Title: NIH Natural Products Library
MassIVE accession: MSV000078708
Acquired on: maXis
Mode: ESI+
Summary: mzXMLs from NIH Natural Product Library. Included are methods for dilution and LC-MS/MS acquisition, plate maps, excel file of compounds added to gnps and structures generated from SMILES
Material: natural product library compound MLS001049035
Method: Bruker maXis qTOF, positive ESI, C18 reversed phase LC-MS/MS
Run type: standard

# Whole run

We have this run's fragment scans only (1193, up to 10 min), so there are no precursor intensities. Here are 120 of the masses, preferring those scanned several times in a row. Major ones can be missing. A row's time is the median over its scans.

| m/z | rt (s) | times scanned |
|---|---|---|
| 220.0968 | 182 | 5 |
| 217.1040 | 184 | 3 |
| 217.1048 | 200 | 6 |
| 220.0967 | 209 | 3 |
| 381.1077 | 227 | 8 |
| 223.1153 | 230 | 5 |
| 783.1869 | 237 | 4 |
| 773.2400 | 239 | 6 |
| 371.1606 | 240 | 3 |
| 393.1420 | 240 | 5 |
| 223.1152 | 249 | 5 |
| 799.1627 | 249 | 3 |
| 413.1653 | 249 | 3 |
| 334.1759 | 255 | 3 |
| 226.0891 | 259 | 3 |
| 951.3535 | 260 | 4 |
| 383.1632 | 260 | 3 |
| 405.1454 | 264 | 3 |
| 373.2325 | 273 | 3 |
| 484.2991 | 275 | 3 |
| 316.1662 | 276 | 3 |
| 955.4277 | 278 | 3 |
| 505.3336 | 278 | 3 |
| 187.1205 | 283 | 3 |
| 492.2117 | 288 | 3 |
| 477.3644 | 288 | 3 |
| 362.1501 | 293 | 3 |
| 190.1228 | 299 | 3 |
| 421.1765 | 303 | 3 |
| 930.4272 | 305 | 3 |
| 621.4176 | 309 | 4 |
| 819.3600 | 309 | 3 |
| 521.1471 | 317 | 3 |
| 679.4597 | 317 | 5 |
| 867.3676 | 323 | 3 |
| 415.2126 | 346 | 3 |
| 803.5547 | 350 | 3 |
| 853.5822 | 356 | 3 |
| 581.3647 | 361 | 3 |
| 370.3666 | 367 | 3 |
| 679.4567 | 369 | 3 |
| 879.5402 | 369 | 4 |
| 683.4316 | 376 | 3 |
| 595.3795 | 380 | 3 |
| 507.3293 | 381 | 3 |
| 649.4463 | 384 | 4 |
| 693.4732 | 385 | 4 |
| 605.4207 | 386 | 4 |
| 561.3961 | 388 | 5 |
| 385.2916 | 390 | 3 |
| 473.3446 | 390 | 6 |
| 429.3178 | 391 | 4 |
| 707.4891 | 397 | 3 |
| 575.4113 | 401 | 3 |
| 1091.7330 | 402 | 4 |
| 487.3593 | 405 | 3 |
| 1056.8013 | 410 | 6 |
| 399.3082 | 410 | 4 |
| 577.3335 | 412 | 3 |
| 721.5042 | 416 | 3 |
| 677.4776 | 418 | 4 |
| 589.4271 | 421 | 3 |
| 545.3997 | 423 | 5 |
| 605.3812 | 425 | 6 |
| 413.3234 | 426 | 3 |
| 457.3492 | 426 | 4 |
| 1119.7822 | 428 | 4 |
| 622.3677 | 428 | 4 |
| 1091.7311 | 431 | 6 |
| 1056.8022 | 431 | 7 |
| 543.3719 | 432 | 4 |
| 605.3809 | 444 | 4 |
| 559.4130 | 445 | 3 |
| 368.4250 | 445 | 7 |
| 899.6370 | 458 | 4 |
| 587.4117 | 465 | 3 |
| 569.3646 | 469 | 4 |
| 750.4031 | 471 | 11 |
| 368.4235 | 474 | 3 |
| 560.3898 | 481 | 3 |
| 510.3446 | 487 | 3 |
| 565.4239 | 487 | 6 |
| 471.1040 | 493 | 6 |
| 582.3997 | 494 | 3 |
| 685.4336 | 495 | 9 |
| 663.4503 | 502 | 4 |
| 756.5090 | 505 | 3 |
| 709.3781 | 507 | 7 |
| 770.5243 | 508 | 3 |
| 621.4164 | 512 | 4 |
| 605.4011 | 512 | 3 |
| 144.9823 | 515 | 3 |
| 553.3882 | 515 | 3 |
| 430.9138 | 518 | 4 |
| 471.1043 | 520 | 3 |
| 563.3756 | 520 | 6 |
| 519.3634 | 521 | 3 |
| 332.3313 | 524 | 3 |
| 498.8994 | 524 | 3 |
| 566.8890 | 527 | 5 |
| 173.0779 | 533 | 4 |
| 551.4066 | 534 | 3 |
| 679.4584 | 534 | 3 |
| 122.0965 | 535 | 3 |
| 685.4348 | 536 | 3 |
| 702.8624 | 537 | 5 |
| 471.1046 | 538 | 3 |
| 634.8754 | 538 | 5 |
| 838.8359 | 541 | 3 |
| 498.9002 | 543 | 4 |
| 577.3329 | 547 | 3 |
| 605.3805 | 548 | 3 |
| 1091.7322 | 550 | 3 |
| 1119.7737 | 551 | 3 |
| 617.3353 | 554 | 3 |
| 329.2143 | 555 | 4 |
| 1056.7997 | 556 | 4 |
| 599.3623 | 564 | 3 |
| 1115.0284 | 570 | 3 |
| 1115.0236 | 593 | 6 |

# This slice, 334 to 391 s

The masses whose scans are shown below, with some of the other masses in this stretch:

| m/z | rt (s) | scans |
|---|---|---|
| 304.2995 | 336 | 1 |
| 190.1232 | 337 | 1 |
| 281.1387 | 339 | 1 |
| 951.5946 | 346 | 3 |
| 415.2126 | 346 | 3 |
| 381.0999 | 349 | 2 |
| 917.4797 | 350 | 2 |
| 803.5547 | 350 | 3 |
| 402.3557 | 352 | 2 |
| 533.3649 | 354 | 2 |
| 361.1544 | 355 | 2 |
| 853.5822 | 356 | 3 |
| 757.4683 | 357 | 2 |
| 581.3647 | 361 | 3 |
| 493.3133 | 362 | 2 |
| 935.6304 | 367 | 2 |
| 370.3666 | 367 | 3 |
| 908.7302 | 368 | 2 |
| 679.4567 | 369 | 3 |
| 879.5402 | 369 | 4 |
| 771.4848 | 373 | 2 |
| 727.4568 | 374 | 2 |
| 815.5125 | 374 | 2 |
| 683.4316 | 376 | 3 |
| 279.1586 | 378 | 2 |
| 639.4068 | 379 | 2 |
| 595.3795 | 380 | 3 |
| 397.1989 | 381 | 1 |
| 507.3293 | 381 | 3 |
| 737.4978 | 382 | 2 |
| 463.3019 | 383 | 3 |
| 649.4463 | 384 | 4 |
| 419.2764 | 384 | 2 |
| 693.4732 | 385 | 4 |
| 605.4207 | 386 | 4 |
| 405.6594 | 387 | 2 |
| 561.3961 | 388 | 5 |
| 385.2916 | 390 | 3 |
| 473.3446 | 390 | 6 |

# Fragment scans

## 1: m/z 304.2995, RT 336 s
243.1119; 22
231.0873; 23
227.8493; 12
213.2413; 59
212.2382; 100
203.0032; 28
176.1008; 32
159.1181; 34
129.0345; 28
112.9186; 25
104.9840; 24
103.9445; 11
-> Fragments: 212.2382 C14H30N+, 159.1181 C12H15+. Ion formula probably C21H38N+. Much of the strong signal is not assigned to this ion.

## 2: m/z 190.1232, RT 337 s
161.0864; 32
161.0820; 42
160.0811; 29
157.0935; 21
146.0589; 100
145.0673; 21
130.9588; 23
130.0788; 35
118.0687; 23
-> Neutral losses: C2H7N to 145.0673. Likely formula C12H15NO ([M+H]+, ion C12H16NO+).

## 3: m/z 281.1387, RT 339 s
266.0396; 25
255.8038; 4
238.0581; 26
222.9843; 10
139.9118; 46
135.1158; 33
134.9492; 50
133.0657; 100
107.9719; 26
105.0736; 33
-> Ion formula probably C15H21O5+. A better scan would help confirm this. Much of the strong signal is not assigned to this ion.

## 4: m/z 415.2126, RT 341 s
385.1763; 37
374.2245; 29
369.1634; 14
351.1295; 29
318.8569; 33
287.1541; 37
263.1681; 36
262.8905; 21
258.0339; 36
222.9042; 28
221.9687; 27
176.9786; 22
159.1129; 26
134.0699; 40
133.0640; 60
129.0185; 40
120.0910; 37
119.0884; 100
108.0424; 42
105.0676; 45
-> Ion formula probably C24H31O6+. A better scan would help confirm this. Much of the strong signal is not assigned to this ion.

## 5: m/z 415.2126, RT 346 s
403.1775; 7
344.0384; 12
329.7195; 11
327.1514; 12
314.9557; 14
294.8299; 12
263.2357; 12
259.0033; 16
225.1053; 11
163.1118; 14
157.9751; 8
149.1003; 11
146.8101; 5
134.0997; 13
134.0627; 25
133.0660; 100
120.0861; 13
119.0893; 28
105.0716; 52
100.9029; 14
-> Ion formula probably C24H31O6+. A better scan would help confirm this. Much of the strong signal is not assigned to this ion.

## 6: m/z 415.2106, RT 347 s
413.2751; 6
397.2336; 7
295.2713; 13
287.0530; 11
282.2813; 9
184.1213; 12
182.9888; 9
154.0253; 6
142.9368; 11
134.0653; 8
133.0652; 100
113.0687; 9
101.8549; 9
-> Ion formula probably C24H31O6+. A better scan would help confirm this.

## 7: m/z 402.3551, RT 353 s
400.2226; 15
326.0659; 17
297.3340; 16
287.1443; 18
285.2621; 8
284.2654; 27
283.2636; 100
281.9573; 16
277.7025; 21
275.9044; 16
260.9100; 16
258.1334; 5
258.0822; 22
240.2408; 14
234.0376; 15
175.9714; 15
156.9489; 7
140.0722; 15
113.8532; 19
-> Ion formula probably C23H48NO4+. A better scan would help confirm this. Much of the strong signal is not assigned to this ion.

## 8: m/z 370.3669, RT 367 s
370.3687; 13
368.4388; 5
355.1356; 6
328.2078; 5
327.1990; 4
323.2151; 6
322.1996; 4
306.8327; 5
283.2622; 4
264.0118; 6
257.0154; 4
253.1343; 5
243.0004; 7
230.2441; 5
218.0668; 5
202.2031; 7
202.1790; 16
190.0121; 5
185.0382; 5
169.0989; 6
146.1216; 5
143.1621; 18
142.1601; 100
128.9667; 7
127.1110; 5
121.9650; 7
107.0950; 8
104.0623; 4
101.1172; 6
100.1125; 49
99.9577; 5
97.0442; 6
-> Assigned ions: 202.1790 C11H24NO2+, 142.1601 C9H20N+, 127.1110 C8H15O+, 100.1125 C6H14N+. Ion formula probably C23H48NO2+.

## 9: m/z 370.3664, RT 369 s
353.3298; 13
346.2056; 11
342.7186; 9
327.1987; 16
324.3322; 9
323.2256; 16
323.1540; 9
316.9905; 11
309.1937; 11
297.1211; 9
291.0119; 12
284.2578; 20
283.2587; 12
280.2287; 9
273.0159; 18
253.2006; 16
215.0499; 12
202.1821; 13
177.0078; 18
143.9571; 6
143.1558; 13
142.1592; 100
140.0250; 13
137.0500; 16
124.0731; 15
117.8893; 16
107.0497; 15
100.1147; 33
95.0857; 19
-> Ion formula probably C23H48NO2+. Much of the strong signal is not assigned to this ion.

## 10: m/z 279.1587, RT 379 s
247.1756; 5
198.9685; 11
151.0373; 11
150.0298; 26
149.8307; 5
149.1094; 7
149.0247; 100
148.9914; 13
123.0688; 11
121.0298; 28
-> Likely formula C16H22O4 ([M+H]+, ion C16H23O4+). Class: Benzene and substituted derivatives.
Possible structures for C16H22O4 [M+H]+ (probability):
- Dibutyl phthalate, CCCCOC(=O)c1ccccc1C(=O)OCCCC, p=0.44
- Diisobutyl phthalate, CC(C)COC(=O)c1ccccc1C(=O)OCC(C)C, p=0.06
- other, p=0.50

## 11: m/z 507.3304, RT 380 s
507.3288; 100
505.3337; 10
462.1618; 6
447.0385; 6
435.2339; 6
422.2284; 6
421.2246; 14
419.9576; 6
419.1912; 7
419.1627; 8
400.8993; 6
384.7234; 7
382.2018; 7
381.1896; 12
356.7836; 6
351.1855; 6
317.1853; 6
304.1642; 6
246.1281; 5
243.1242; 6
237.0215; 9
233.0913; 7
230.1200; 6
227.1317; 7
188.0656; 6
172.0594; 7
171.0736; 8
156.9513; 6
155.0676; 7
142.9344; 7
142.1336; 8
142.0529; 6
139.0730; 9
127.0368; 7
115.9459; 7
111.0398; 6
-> Ion formula probably C29H47O7+. A better scan would help confirm this.

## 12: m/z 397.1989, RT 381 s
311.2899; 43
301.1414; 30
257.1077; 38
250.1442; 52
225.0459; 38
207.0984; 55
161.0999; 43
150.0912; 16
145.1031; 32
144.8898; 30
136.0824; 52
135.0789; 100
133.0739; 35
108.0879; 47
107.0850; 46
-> Ion formula probably C24H29O5+. A better scan would help confirm this. Much of the strong signal is not assigned to this ion.

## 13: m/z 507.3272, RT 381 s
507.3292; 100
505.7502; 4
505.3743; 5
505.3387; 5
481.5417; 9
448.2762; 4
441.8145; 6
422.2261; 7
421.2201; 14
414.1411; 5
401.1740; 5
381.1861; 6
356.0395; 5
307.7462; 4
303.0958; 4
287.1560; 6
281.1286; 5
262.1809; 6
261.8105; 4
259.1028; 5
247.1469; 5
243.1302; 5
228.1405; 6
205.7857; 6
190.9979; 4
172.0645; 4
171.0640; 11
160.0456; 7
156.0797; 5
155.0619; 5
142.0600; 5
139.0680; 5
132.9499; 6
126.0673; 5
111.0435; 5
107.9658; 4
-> Ion formula probably C29H47O7+. A better scan would help confirm this.

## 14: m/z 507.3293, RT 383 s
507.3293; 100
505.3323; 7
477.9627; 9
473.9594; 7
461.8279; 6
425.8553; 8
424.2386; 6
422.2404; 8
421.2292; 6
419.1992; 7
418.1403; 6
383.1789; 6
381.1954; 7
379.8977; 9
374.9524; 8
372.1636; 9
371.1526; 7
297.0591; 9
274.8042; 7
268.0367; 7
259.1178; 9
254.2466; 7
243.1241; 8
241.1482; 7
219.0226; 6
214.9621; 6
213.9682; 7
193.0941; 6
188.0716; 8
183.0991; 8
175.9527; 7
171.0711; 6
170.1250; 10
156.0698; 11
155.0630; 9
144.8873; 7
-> Ion formula probably C29H47O7+. A better scan would help confirm this.

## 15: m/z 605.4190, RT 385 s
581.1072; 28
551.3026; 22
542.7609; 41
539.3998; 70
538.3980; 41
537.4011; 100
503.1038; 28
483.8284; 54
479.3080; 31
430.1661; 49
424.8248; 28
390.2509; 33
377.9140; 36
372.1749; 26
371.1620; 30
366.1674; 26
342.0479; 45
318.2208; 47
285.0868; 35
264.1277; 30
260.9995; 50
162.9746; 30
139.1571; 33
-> Ion formula probably C30H62NaO10+. This ion alone may not settle the call. Much of the strong signal is not assigned to this ion.

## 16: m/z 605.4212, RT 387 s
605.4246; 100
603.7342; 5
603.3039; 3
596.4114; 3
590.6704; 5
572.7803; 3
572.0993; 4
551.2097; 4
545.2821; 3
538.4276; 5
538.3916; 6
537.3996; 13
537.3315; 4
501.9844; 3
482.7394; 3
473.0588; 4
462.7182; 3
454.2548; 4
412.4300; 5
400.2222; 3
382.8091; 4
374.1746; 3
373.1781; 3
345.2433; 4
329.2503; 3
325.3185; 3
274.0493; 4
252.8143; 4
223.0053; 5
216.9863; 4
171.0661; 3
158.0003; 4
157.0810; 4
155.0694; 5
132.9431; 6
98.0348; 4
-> Ion formula probably C30H62NaO10+. This ion alone may not settle the call.

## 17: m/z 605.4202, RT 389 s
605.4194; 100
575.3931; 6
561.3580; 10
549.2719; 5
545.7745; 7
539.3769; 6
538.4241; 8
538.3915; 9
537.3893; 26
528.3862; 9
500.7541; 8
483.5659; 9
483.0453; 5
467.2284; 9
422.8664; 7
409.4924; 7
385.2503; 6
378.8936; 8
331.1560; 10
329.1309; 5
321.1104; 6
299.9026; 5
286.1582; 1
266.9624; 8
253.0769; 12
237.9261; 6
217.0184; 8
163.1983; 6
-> Ion formula probably C30H62NaO10+. This ion alone may not settle the call.

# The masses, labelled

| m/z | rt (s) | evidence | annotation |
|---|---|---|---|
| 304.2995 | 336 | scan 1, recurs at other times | tentatively C21H38N+ (the spectrum may be mixed) (perhaps background, or a peak's tail) |
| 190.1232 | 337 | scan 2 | probably C12H15NO [M+H]+ |
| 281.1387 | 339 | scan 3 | tentatively C15H21O5+ (the spectrum may be mixed) |
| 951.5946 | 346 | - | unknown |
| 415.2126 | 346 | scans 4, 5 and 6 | tentatively C24H31O6+ (the spectrum may be mixed) |
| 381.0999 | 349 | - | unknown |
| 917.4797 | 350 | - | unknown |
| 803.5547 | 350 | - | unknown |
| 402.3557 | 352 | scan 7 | tentatively C23H48NO4+ (the spectrum may be mixed) |
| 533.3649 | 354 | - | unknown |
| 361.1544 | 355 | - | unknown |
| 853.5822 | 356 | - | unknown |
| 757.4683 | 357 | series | probably a PEG-type polymer or detergent, one of a series with steps of C2H4O |
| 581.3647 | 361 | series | probably a PEG-type polymer or detergent, one of a series with steps of C2H4O |
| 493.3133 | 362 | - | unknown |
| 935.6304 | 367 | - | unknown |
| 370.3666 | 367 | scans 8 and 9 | tentatively C23H48NO2+ |
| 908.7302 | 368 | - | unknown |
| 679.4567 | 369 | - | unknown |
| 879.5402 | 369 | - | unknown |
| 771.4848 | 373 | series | probably a PEG-type polymer or detergent, one of a series with steps of C2H4O |
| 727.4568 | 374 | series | probably a PEG-type polymer or detergent, one of a series with steps of C2H4O |
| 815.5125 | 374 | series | probably a PEG-type polymer or detergent, one of a series with steps of C2H4O |
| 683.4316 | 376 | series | probably a PEG-type polymer or detergent, one of a series with steps of C2H4O |
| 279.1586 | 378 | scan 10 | probably C16H22O4 [M+H]+ |
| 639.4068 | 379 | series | probably a PEG-type polymer or detergent, one of a series with steps of C2H4O |
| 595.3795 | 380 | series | probably a PEG-type polymer or detergent, one of a series with steps of C2H4O |
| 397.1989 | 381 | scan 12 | tentatively C24H29O5+ (the spectrum may be mixed) |
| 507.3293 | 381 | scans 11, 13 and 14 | tentatively C29H47O7+ |
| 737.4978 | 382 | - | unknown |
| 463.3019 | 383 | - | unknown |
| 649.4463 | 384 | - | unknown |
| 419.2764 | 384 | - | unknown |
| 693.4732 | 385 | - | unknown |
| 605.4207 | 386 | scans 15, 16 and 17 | tentatively C30H62NaO10+ (the spectrum may be mixed) |
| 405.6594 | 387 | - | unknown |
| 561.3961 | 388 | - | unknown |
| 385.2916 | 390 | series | probably a PEG-type polymer or detergent, one of a series with steps of C2H4O |
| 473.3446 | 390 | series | probably a PEG-type polymer or detergent, one of a series with steps of C2H4O |